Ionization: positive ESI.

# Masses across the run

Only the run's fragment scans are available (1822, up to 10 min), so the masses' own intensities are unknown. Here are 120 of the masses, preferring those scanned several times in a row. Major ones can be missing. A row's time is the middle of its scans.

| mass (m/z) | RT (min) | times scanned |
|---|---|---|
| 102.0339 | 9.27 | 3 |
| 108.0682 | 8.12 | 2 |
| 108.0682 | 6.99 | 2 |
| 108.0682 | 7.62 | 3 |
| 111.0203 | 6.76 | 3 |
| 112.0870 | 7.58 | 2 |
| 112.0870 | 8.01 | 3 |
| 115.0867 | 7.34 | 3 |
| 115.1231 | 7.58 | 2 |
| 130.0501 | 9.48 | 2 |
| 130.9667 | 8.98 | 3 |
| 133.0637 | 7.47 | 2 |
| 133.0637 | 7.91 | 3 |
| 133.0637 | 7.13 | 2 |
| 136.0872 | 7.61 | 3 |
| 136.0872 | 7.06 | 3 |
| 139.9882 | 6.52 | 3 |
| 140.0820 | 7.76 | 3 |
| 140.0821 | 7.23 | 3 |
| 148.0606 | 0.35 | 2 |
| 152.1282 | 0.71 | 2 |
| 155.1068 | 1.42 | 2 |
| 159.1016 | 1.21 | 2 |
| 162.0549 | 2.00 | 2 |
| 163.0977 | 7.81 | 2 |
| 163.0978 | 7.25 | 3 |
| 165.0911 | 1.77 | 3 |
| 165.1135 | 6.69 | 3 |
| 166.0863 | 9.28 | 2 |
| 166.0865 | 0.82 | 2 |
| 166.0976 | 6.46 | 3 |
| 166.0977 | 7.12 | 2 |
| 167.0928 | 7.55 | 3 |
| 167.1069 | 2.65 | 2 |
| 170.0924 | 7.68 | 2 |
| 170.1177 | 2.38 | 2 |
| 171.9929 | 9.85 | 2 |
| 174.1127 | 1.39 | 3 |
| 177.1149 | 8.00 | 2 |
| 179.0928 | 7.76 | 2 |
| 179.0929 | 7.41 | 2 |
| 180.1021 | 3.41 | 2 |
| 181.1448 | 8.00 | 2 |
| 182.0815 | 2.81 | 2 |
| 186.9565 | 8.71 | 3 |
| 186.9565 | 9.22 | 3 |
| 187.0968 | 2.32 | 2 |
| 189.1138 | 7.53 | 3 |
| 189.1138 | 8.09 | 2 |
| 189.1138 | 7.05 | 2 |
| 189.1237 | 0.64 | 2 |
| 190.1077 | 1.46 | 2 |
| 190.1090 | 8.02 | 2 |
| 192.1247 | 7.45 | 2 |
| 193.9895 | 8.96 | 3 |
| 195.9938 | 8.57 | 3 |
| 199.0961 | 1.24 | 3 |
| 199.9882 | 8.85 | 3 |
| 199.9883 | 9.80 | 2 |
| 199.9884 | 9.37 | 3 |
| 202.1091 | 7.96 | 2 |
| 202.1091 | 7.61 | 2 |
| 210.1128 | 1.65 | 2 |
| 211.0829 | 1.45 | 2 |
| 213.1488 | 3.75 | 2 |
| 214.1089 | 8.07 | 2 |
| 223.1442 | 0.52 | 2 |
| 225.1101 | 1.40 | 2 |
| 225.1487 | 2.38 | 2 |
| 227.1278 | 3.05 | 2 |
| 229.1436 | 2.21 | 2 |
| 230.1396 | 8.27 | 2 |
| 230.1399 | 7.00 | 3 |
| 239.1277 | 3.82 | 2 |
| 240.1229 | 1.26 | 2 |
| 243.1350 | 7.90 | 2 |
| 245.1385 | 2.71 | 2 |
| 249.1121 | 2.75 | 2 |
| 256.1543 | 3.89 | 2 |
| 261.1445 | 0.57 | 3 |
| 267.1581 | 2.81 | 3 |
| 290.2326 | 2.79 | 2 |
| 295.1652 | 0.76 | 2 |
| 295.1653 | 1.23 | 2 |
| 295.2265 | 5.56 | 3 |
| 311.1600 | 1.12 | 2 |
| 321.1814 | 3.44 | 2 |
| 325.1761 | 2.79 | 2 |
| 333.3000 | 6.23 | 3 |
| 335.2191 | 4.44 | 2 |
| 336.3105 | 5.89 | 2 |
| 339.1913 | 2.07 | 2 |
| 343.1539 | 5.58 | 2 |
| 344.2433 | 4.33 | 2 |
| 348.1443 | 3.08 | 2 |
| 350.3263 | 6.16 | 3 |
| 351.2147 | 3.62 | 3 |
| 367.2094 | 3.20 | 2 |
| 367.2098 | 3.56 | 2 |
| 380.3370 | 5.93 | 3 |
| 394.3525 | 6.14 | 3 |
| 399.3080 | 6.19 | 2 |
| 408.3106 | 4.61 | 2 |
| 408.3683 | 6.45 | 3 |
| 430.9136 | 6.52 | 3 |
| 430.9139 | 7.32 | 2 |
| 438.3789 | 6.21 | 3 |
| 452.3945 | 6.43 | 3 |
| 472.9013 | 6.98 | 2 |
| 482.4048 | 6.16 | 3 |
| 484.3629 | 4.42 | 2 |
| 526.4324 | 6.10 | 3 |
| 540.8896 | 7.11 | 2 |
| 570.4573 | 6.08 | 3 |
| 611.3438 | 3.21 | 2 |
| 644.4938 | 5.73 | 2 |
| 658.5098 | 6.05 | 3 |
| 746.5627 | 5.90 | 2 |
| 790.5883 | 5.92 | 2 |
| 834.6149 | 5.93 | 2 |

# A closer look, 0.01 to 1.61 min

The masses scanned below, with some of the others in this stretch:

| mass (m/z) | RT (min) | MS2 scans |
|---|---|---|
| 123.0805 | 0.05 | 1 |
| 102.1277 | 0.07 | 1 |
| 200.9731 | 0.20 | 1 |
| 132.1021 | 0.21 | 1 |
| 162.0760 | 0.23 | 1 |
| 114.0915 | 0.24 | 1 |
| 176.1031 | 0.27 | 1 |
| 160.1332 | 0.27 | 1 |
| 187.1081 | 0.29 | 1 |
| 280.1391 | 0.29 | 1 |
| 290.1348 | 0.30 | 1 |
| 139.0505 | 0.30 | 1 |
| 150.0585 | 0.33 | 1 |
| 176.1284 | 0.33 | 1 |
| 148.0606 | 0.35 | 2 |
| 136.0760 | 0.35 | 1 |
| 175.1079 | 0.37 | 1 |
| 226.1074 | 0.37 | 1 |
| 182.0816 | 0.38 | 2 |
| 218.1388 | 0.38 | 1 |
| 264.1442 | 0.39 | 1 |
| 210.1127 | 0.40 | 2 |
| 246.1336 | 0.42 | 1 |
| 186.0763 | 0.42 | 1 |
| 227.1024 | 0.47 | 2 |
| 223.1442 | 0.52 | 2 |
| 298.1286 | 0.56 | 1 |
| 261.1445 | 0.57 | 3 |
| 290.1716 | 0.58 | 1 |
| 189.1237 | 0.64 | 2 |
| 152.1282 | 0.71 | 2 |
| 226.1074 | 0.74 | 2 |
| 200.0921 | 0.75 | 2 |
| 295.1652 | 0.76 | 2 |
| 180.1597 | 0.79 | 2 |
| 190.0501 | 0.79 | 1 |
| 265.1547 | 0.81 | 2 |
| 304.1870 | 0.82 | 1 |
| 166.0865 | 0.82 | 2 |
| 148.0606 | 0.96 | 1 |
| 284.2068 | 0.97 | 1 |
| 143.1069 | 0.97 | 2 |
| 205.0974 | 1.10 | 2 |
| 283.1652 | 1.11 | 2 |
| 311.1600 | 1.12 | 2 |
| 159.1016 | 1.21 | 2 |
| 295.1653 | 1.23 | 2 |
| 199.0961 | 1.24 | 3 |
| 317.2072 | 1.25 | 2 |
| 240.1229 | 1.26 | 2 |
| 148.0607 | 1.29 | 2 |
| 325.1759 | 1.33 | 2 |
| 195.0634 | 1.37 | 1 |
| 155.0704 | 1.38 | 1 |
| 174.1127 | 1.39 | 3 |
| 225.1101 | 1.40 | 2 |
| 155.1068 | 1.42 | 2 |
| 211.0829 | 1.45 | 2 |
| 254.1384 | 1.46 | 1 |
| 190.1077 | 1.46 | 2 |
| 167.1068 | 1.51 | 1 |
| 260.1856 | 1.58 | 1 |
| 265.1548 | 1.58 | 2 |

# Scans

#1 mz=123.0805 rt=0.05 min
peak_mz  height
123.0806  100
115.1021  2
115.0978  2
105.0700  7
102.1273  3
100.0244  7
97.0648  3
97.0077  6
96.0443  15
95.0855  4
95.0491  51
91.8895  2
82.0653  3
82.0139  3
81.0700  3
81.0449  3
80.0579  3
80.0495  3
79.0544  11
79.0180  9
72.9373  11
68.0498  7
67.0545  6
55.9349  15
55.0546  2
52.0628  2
Ion C8H11O+, likely [M+H]+ of C8H10O; structure open.
Annotated peaks: 123.0806 C8H11O+ precursor | 105.0700 C8H9+ (H2O lost) | 97.0648 C6H9O+ (C2H2 lost) | 95.0855 C7H11+ (CO lost) | 95.0491 C6H7O+ (C2H4 lost) | 81.0700 C6H9+ (C2H2O lost) | 79.0544 C6H7+ (C2H4O lost) | 79.0180 C5H3O+ (C3H8 lost) | 67.0545 C5H7+ (C3H4O lost) | 55.0546 C4H7+ (C4H4O lost)
Chance of each structure for C8H10O [M+H]+: 4-Ethylphenol, CCc1ccc(O)cc1: 12% | 2-Ethylphenol, CCc1ccccc1O: 7% | 3-Ethylphenol, CCc1cccc(O)c1: 6% | 2-Phenylethanol, OCCc1ccccc1: 3% | 1-Phenylethanol, CC(O)c1ccccc1: 3% | something else: 69%

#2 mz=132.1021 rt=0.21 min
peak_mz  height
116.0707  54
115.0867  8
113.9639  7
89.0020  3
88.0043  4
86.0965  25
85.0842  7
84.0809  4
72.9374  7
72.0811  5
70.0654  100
Ion C6H14NO2+, likely [M+H]+ of C6H13NO2; structure open. Likely class: Carboxylic acids and derivatives.
Annotated peaks: 116.0707 C5H10NO2+ (CH4 lost) | 86.0965 C5H12N+ (CH2O2 lost) | 72.0811 C4H10N+ (C2H4O2 lost) | 70.0654 C4H8N+ (C2H6O2 lost)
Chance of each structure for C6H13NO2 [M+H]+: Leucine, CC(C)CC(N)C(=O)O: 38% | Isoleucine, CCC(C)C(N)C(=O)O: 8% | something else: 54%

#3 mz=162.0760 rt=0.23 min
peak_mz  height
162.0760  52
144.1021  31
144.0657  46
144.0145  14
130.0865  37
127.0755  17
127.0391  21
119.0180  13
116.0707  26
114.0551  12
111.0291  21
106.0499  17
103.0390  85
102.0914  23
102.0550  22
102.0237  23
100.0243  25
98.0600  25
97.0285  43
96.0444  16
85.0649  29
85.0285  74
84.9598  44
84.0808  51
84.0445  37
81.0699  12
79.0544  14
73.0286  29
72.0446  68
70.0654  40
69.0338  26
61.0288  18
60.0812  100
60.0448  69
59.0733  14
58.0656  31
Composition C6H12NO4+; not identified further.
Annotated peaks: 162.0760 C6H12NO4+ precursor | 144.0657 C6H10NO3+ (H2O lost) | 127.0391 C6H7O3+ (H2O + NH3 lost) | 116.0707 C5H10NO2+ (CH2O2 lost) | 114.0551 C5H8NO2+ (CH4O2 lost) | 106.0499 C3H8NO3+ (C3H4O lost) | 103.0390 C4H7O3+ (C2H5NO lost) | 102.0550 C4H8NO2+ (C2H4O2 lost) | 98.0600 C5H8NO+ (CH2O2 + H2O lost) | 97.0285 C5H5O2+ | 96.0444 C5H6NO+ | 85.0649 C5H9O+ (CH3NO3 lost) | 85.0285 C4H5O2+ (C2H7NO2 lost) | 84.0808 C5H10N+ (CH2O4 lost) | 84.0445 C4H6NO+ (C2H6O3 lost) | 73.0286 C3H5O2+ (C3H7NO2 lost) | 72.0446 C3H6NO+ (C3H6O3 lost) | 70.0654 C4H8N+ (C2H4O4 lost) | 69.0338 C4H5O+ (C2H7NO3 lost) | 61.0288 C2H5O2+ | 60.0812 C3H10N+ | 60.0448 C2H6NO+ | 58.0656 C3H8N+
Chance of each structure for C6H13NO5 [M+H-H2O]+: 2-amino-6-(hydroxymethyl)oxane-3,4,5-triol, NC1OC(CO)C(O)C(O)C1O: 8% | 3-amino-3-deoxy-glucopyranose, NC1C(O)C(O)OC(CO)C1O: 5% | something else: 87%

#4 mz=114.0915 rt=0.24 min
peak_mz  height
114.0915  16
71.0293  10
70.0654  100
Ion C6H12NO+, likely [M+H]+ of C6H11NO; structure open.
Annotated peaks: 114.0915 C6H12NO+ precursor | 70.0654 C4H8N+ (C2H4O lost)
Chance of each structure for C6H11NO [M+H]+: 2,4,5-trimethyl-2,5-dihydro-1,3-oxazole, CC1=NC(C)OC1C: 21% | something else: 79%

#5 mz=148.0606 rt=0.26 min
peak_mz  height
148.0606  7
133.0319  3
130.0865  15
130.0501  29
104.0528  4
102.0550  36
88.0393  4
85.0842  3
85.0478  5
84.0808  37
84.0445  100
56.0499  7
[M+H]+ of C5H9NO4. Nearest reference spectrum glutamic acid, C(N)(CCC(=O)O)C(=O)O; the fit is partial, so an isomer is as likely.
Annotated peaks: 148.0606 C5H10NO4+ precursor | 130.0501 C5H8NO3+ (H2O lost) | 102.0550 C4H8NO2+ (CH2O2 lost) | 84.0445 C4H6NO+ (CH2O2 + H2O lost) | 56.0499 C3H6N+ (C2H4O4 lost)

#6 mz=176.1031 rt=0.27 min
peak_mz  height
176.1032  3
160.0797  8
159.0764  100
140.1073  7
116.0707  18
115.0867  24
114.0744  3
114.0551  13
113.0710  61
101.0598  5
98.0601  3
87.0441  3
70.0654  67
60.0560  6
C6H13N3O3, seen as [M+H]+. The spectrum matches Citrulline, NC(=O)NCCCC(N)C(=O)O (MSI level 2).
Annotated peaks: 176.1032 C6H14N3O3+ precursor | 159.0764 C6H11N2O3+ (NH3 lost) | 116.0707 C5H10NO2+ (CH4N2O lost) | 115.0867 C5H11N2O+ (CH3NO2 lost) | 114.0551 C5H8NO2+ (CH6N2O lost) | 113.0710 C5H9N2O+ (CH5NO2 lost) | 70.0654 C4H8N+

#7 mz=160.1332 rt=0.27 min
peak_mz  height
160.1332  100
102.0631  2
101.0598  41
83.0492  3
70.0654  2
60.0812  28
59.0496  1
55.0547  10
Composition C8H18NO2+; not identified further.
Annotated peaks: 160.1332 C8H18NO2+ precursor | 101.0598 C5H9O2+ (C3H9N lost) | 83.0492 C5H7O+ | 60.0812 C3H10N+ | 55.0547 C4H7+

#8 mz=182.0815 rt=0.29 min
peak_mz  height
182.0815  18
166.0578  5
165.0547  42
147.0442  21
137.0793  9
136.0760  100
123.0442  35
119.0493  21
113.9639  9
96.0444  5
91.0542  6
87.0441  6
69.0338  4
Tyrosine, C9H11NO3, [M+H]+, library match (level 2). SMILES NC(Cc1ccc(O)cc1)C(=O)O.
Annotated peaks: 182.0815 C9H12NO3+ precursor | 165.0547 C9H9O3+ (NH3 lost) | 147.0442 C9H7O2+ (H2O + NH3 lost) | 136.0760 C8H10NO+ (CH2O2 lost) | 123.0442 C7H7O2+ (C2H5NO lost) | 119.0493 C8H7O+ (CH5NO2 lost) | 91.0542 C7H7+ (C2H5NO3 lost)

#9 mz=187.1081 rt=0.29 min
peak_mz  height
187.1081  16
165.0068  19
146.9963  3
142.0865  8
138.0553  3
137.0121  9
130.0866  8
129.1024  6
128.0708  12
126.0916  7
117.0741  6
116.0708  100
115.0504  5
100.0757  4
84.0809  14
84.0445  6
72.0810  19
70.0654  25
Composition C8H15N2O3+; not identified further. Likely class: Carboxylic acids and derivatives.
Annotated peaks: 187.1081 C8H15N2O3+ precursor | 142.0865 C7H12NO2+ (CH3NO lost) | 130.0866 C6H12NO2+ (C2H3NO lost) | 129.1024 C6H13N2O+ (C2H2O2 lost) | 128.0708 C6H10NO2+ (C2H5NO lost) | 126.0916 C7H12NO+ (CH3NO2 lost) | 116.0708 C5H10NO2+ (C3H5NO lost) | 115.0504 C4H7N2O2+ (C4H8O lost) | 100.0757 C5H10NO+ (C3H5NO2 lost) | 84.0809 C5H10N+ | 84.0445 C4H6NO+ | 72.0810 C4H10N+ | 70.0654 C4H8N+

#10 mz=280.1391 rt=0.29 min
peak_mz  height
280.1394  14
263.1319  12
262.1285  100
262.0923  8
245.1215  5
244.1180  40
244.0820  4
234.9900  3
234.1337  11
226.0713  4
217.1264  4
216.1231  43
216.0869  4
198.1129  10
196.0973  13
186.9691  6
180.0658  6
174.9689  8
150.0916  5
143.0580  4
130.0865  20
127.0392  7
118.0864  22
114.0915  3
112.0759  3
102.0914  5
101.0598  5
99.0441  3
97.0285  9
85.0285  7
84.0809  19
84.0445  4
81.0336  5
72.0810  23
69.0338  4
Ion C11H22NO7+, likely [M+H]+ of C11H21NO7; structure open.
Annotated peaks: 280.1394 C11H22NO7+ precursor | 262.1285 C11H20NO6+ (H2O lost) | 244.1180 C11H18NO5+ (2 H2O lost) | 234.1337 C10H20NO5+ (CH2O2 lost) | 216.1231 C10H18NO4+ (CH2O2 + H2O lost) | 198.1129 C10H16NO3+ | 196.0973 C10H14NO3+ | 180.0658 C9H10NO3+ | 150.0916 C9H12NO+ | 130.0865 C6H12NO2+ | 127.0392 C6H7O3+ | 118.0864 C5H12NO2+ | 102.0914 C5H12NO+ | 101.0598 C5H9O2+ | 97.0285 C5H5O2+ | 85.0285 C4H5O2+ | 84.0809 C5H10N+ | 81.0336 C5H5O+ | 72.0810 C4H10N+
Chance of each structure for C11H21NO7 [M+H]+: N-(1-deoxy-fructopyranos-1-yl)-valine betaine, CC(C)C(NCC1(O)OCC(O)C(O)C1O)C(=O)O: 16% | N-(1-Deoxy-1-fructosyl)valine, CC(C)C(NCC1(O)OC(CO)C(O)C1O)C(=O)O: 13% | CC(C)C(NCC(=O)C(O)C(O)C(O)CO)C(=O)O: 11% | something else: 60%

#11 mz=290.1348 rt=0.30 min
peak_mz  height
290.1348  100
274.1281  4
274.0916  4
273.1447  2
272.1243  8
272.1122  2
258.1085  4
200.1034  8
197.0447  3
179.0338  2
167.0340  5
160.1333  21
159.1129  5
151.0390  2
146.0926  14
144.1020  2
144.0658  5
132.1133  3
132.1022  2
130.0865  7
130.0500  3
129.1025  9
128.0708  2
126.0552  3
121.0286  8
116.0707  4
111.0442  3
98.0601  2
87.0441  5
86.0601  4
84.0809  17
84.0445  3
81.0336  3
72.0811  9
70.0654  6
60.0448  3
Tentative composition C11H20N3O6+.
Annotated peaks: 290.1348 C11H20N3O6+ precursor | 272.1243 C11H18N3O5+ (H2O lost) | 258.1085 C10H16N3O5+ (CH4O lost) | 200.1034 C8H14N3O3+ (C3H6O3 lost) | 197.0447 C9H9O5+ | 179.0338 C9H7O4+ | 167.0340 C8H7O4+ | 160.1333 C8H18NO2+ | 159.1129 C7H15N2O2+ | 151.0390 C8H7O3+ | 146.0926 C5H12N3O2+ | 144.1020 C7H14NO2+ | 144.0658 C6H10NO3+ | 132.1133 C5H14N3O+ | 132.1022 C6H14NO2+ | 130.0865 C6H12NO2+ | 130.0500 C5H8NO3+ | 129.1025 C6H13N2O+ | 128.0708 C6H10NO2+ | 126.0552 C6H8NO2+ | 121.0286 C7H5O2+ | 116.0707 C5H10NO2+ | 111.0442 C6H7O2+ | 98.0601 C5H8NO+ | 87.0441 C4H7O2+ | 86.0601 C4H8NO+ | 84.0809 C5H10N+ | 84.0445 C4H6NO+ | 81.0336 C5H5O+ | 72.0811 C4H10N+ | 70.0654 C4H8N+ | 60.0448 C2H6NO+

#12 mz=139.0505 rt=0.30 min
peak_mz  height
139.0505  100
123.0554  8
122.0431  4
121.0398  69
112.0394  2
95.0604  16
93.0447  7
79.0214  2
Level 2: Urocanic acid | C6H6N2O2 | [M+H]+ | O=C(O)C=Cc1c[nH]cn1.
Annotated peaks: 139.0505 C6H7N2O2+ precursor | 121.0398 C6H5N2O+ (H2O lost) | 95.0604 C5H7N2+ (CO2 lost) | 93.0447 C5H5N2+ (CH2O2 lost)

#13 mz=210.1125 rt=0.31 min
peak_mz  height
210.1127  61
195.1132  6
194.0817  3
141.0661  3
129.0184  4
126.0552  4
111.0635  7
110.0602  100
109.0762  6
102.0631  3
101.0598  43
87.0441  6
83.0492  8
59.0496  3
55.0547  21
Composition C11H16NO3+; not identified further.
Annotated peaks: 210.1127 C11H16NO3+ precursor | 110.0602 C6H8NO+ | 101.0598 C5H9O2+ | 87.0441 C4H7O2+ | 83.0492 C5H7O+ | 55.0547 C4H7+
Chance of each structure for C11H15NO3 [M+H]+: 5-(4-methyl-2-oxo-1-pyridinyl)pentanoic acid, Cc1ccn(CCCCC(=O)O)c(=O)c1: 6% | 5-(3-methyl-2-oxo-1-pyridinyl)pentanoic acid, Cc1cccn(CCCCC(=O)O)c1=O: 4% | something else: 90%

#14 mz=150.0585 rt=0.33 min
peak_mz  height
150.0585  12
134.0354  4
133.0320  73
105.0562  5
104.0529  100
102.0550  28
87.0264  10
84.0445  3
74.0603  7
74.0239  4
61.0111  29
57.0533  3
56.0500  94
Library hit: Methionine; C5H11NO2S; [M+H]+; O=C(O)C(N)CCSC.
Annotated peaks: 150.0585 C5H12NO2S+ precursor | 133.0320 C5H9O2S+ (NH3 lost) | 104.0529 C4H10NS+ (CH2O2 lost) | 102.0550 C4H8NO2+ (CH4S lost) | 87.0264 C4H7S+ (CH5NO2 lost) | 84.0445 C4H6NO+ | 74.0603 C3H8NO+ (C2H4OS lost) | 74.0239 C2H4NO2+ (C3H8S lost) | 61.0111 C2H5S+ (C3H7NO2 lost) | 56.0500 C3H6N+ (C2H6O2S lost)

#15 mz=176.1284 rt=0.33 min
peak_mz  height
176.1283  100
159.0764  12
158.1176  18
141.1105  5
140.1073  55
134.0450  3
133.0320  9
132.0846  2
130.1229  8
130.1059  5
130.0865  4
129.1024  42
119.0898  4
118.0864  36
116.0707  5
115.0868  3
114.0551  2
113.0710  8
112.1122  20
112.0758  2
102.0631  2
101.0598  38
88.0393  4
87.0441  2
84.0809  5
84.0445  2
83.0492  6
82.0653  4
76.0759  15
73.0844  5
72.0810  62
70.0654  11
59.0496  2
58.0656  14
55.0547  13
Ion C8H18NO3+, likely [M+H]+ of C8H17NO3; structure open.
Annotated peaks: 176.1283 C8H18NO3+ precursor | 158.1176 C8H16NO2+ (H2O lost) | 140.1073 C8H14NO+ (2 H2O lost) | 130.1229 C7H16NO+ (CH2O2 lost) | 130.0865 C6H12NO2+ (C2H6O lost) | 118.0864 C5H12NO2+ (C3H6O lost) | 116.0707 C5H10NO2+ (C3H8O lost) | 112.1122 C7H14N+ (CH2O2 + H2O lost) | 101.0598 C5H9O2+ (C3H9NO lost) | 88.0393 C3H6NO2+ (C5H12O lost) | 84.0809 C5H10N+ (C3H8O3 lost) | 83.0492 C5H7O+ | 82.0653 C5H8N+ | 76.0759 C3H10NO+ | 72.0810 C4H10N+ | 70.0654 C4H8N+ | 58.0656 C3H8N+ | 55.0547 C4H7+
Chance of each structure for C8H17NO3 [M+H]+: 5-(2-hydroxypropylamino)pentanoic acid, CC(O)CNCCCCC(=O)O: 33% | 5-(1-hydroxypropan-2-ylamino)pentanoic acid, CC(CO)NCCCCC(=O)O: 6% | something else: 61%

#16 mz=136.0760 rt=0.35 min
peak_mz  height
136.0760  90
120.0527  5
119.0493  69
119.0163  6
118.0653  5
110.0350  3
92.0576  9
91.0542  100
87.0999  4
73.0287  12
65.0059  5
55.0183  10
Composition C8H10NO+; not identified further. Possibly formed in the source.
Annotated peaks: 136.0760 C8H10NO+ precursor | 119.0493 C8H7O+ (NH3 lost) | 118.0653 C8H8N+ (H2O lost) | 91.0542 C7H7+ (CH3NO lost) | 55.0183 C3H3O+ (C5H7N lost)

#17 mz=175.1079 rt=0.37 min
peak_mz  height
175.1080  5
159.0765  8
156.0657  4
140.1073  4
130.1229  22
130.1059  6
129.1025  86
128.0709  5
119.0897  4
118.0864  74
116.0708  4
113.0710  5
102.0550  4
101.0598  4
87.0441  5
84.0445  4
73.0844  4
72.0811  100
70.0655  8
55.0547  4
Gly-Val, C7H14N2O3, [M+H]+, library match (level 2). SMILES C(C)(C)C(NC(=O)CN)C(=O)O.
Annotated peaks: 175.1080 C7H15N2O3+ precursor | 159.0765 C6H11N2O3+ (CH4 lost) | 129.1025 C6H13N2O+ (CH2O2 lost) | 128.0709 C6H10NO2+ (CH5NO lost) | 118.0864 C5H12NO2+ (C2H3NO lost) | 116.0708 C5H10NO2+ (C2H5NO lost) | 113.0710 C5H9N2O+ (C2H6O2 lost) | 87.0441 C4H7O2+ (C3H8N2O lost) | 84.0445 C4H6NO+ (C3H9NO2 lost) | 72.0811 C4H10N+ valine immonium | 70.0655 C4H8N+ | 55.0547 C4H7+

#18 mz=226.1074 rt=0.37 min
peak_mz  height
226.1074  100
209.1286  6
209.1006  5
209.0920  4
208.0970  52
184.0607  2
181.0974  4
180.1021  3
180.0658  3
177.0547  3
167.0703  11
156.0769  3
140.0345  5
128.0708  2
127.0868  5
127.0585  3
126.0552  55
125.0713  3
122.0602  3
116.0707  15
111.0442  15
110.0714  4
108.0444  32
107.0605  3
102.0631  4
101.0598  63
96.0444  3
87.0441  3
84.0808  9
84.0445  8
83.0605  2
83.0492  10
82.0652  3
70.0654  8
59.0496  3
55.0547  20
Ion C11H16NO4+, likely [M+H]+ of C11H15NO4; structure open.
Annotated peaks: 226.1074 C11H16NO4+ precursor | 208.0970 C11H14NO3+ (H2O lost) | 180.1021 C10H14NO2+ (CH2O2 lost) | 180.0658 C9H10NO3+ (C2H6O lost) | 177.0547 C10H9O3+ | 167.0703 C9H11O3+ (C2H5NO lost) | 140.0345 C6H6NO3+ (C5H10O lost) | 126.0552 C6H8NO2+ | 122.0602 C7H8NO+ | 116.0707 C5H10NO2+ | 111.0442 C6H7O2+ | 108.0444 C6H6NO+ | 101.0598 C5H9O2+ | 96.0444 C5H6NO+ | 87.0441 C4H7O2+ | 84.0808 C5H10N+ | 84.0445 C4H6NO+ | 83.0492 C5H7O+ | 82.0652 C5H8N+ | 70.0654 C4H8N+ | 59.0496 C3H7O+ | 55.0547 C4H7+

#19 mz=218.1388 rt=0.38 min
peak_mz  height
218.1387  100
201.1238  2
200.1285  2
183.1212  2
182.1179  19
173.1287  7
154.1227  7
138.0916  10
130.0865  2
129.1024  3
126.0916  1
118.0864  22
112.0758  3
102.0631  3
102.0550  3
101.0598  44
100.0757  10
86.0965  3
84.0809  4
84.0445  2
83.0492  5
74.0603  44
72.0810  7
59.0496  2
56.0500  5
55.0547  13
Composition C10H20NO4+; not identified further.
Annotated peaks: 218.1387 C10H20NO4+ precursor | 182.1179 C10H16NO2+ (2 H2O lost) | 154.1227 C9H16NO+ (CH2O2 + H2O lost) | 138.0916 C8H12NO+ | 118.0864 C5H12NO2+ | 112.0758 C6H10NO+ | 102.0550 C4H8NO2+ | 101.0598 C5H9O2+ | 100.0757 C5H10NO+ | 86.0965 C5H12N+ | 84.0809 C5H10N+ | 84.0445 C4H6NO+ | 83.0492 C5H7O+ | 74.0603 C3H8NO+ | 72.0810 C4H10N+ | 56.0500 C3H6N+ | 55.0547 C4H7+

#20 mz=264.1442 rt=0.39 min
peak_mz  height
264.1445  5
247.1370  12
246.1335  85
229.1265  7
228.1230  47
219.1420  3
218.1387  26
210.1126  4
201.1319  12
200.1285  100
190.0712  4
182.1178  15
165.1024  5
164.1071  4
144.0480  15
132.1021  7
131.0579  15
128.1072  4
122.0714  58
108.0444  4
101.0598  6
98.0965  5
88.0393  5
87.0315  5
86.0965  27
Ion C11H22NO6+, likely [M+H]+ of C11H21NO6; structure open.
Annotated peaks: 264.1445 C11H22NO6+ precursor | 246.1335 C11H20NO5+ (H2O lost) | 228.1230 C11H18NO4+ (2 H2O lost) | 218.1387 C10H20NO4+ (CH2O2 lost) | 200.1285 C10H18NO3+ (CH2O2 + H2O lost) | 190.0712 C7H12NO5+ (C4H10O lost) | 182.1178 C10H16NO2+ | 132.1021 C6H14NO2+ | 101.0598 C5H9O2+ | 98.0965 C6H12N+ | 88.0393 C3H6NO2+ | 86.0965 C5H12N+

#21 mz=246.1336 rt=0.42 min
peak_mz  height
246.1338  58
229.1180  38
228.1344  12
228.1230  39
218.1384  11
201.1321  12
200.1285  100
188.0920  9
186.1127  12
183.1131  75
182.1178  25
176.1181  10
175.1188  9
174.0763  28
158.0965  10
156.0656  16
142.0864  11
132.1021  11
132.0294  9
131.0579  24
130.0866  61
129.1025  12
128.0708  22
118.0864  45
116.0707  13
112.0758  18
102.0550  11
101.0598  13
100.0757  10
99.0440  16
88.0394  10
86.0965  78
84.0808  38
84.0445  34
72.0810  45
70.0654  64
Composition C11H20NO5+; not identified further.
Annotated peaks: 246.1338 C11H20NO5+ precursor | 228.1230 C11H18NO4+ (H2O lost) | 218.1384 C10H20NO4+ (CO lost) | 200.1285 C10H18NO3+ (CH2O2 lost) | 188.0920 C8H14NO4+ (C3H6O lost) | 186.1127 C9H16NO3+ (C2H4O2 lost) | 182.1178 C10H16NO2+ (CH2O2 + H2O lost) | 174.0763 C7H12NO4+ (C4H8O lost) | 156.0656 C7H10NO3+ (C4H10O2 lost) | 142.0864 C7H12NO2+ | 132.1021 C6H14NO2+ | 132.0294 C4H6NO4+ | 130.0866 C6H12NO2+ | 128.0708 C6H10NO2+ | 118.0864 C5H12NO2+ | 116.0707 C5H10NO2+ | 112.0758 C6H10NO+ | 102.0550 C4H8NO2+ | 101.0598 C5H9O2+ | 100.0757 C5H10NO+ | 99.0440 C5H7O2+ | 88.0394 C3H6NO2+ | 86.0965 C5H12N+ | 84.0808 C5H10N+ | 84.0445 C4H6NO+ | 72.0810 C4H10N+ | 70.0654 C4H8N+

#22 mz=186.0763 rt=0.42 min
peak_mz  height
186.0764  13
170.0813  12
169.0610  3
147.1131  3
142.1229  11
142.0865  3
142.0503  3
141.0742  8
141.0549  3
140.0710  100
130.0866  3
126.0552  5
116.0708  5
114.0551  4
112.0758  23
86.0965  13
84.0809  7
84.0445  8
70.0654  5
Composition C8H12NO4+; not identified further.
Annotated peaks: 186.0764 C8H12NO4+ precursor | 140.0710 C7H10NO2+ (CH2O2 lost) | 126.0552 C6H8NO2+ (C2H4O2 lost) | 116.0708 C5H10NO2+ (C3H2O2 lost) | 112.0758 C6H10NO+ (C2H2O3 lost) | 86.0965 C5H12N+ (C3O4 lost) | 84.0809 C5H10N+ | 84.0445 C4H6NO+ | 70.0654 C4H8N+
Chance of each structure for C8H11NO4 [M+H]+: 1-(2-oxopropanoyl)pyrrolidine-2-carboxylic acid, CC(=O)C(=O)N1CCCC1C(=O)O: 23% | something else: 77%

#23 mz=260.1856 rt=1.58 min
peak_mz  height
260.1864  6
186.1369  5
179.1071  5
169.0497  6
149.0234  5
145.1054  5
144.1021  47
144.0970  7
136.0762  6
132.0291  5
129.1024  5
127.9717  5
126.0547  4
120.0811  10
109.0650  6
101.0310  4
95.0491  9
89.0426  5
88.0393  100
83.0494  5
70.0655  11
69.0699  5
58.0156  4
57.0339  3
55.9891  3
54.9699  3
Composition C13H26NO4+; not identified further.
Annotated peaks: 260.1864 C13H26NO4+ precursor | 179.1071 C11H15O2+ | 144.1021 C7H14NO2+ | 136.0762 C8H10NO+ | 132.0291 C4H6NO4+ | 126.0547 C6H8NO2+ | 120.0811 C8H10N+ | 109.0650 C7H9O+ | 95.0491 C6H7O+ | 88.0393 C3H6NO2+ | 83.0494 C5H7O+ | 70.0655 C4H8N+ | 69.0699 C5H9+

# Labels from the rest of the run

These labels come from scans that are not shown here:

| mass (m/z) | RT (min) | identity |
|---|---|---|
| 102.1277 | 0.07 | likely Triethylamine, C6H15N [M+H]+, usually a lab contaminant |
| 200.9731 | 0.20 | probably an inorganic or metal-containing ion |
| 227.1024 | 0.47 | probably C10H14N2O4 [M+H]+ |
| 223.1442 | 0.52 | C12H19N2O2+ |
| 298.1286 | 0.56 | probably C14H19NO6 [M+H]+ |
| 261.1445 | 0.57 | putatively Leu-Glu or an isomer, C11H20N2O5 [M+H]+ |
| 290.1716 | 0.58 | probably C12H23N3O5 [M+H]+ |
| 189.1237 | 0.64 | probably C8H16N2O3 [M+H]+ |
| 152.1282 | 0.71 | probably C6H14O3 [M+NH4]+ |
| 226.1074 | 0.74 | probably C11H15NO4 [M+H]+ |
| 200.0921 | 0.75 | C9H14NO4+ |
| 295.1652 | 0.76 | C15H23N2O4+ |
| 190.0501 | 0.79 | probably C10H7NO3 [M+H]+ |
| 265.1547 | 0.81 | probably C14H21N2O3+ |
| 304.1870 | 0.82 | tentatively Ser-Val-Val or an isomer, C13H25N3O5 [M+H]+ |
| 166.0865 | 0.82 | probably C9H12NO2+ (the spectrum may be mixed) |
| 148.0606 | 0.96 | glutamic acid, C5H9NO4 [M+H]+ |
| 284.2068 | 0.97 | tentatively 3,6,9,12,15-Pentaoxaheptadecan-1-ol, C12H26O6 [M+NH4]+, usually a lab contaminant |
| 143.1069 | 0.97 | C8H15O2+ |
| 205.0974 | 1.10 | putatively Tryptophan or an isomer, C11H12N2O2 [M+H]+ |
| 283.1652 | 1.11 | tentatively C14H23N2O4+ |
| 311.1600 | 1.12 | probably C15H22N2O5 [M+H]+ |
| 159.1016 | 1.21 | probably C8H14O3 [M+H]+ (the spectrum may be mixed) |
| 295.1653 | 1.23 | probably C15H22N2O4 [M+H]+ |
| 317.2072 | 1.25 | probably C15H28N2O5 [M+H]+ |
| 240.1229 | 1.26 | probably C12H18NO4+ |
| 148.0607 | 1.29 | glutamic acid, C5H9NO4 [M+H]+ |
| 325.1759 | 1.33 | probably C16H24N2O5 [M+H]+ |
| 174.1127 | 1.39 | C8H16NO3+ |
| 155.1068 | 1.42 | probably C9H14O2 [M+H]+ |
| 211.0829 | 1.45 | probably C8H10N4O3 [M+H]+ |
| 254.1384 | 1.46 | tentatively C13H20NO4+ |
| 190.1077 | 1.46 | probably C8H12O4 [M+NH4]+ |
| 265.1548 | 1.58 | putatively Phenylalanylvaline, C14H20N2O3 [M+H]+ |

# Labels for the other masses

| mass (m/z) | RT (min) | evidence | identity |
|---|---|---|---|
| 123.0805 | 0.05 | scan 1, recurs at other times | probably C8H10O [M+H]+ (perhaps background, or a peak's tail) |
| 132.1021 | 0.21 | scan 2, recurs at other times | probably C6H13NO2 [M+H]+ (perhaps background, or a peak's tail) |
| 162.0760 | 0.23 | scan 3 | C6H12NO4+ |
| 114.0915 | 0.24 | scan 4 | probably C6H11NO [M+H]+ |
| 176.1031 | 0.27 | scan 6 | putatively Citrulline, C6H13N3O3 [M+H]+ |
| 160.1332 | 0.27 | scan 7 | C8H18NO2+ |
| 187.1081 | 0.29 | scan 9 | C8H15N2O3+ |
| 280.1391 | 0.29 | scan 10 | probably C11H21NO7 [M+H]+ |
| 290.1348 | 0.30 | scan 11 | tentatively C11H20N3O6+ |
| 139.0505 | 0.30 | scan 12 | putatively Urocanic acid, C6H6N2O2 [M+H]+ |
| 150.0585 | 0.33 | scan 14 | putatively Methionine, C5H11NO2S [M+H]+ |
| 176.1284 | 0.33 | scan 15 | probably C8H17NO3 [M+H]+ |
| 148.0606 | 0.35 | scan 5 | tentatively glutamic acid or an isomer, C5H9NO4 [M+H]+ |
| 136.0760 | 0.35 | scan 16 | C8H10NO+ |
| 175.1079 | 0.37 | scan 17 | putatively Gly-Val, C7H14N2O3 [M+H]+ |
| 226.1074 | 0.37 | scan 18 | probably C11H15NO4 [M+H]+ |
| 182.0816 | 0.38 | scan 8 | putatively Tyrosine, C9H11NO3 [M+H]+ |
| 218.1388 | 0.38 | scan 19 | C10H20NO4+ |
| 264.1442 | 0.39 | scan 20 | probably C11H21NO6 [M+H]+ |
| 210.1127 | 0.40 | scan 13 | C11H16NO3+ |
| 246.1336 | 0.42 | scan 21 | C11H20NO5+ |
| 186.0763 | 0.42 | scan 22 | C8H12NO4+ |
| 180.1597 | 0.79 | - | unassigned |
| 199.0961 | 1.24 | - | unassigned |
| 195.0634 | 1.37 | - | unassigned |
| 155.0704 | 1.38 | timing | probably [M+H-H2O]+ of the molecule that gives 190.1077 (C8H12O4) |
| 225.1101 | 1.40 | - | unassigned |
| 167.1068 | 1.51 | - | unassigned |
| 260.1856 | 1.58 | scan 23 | C13H26NO4+ |

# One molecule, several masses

- At 1.46 min, 2 masses probably come from one molecule, C8H12O4: 190.1077 [M+NH4]+ and 155.0704 [M+H-H2O]+.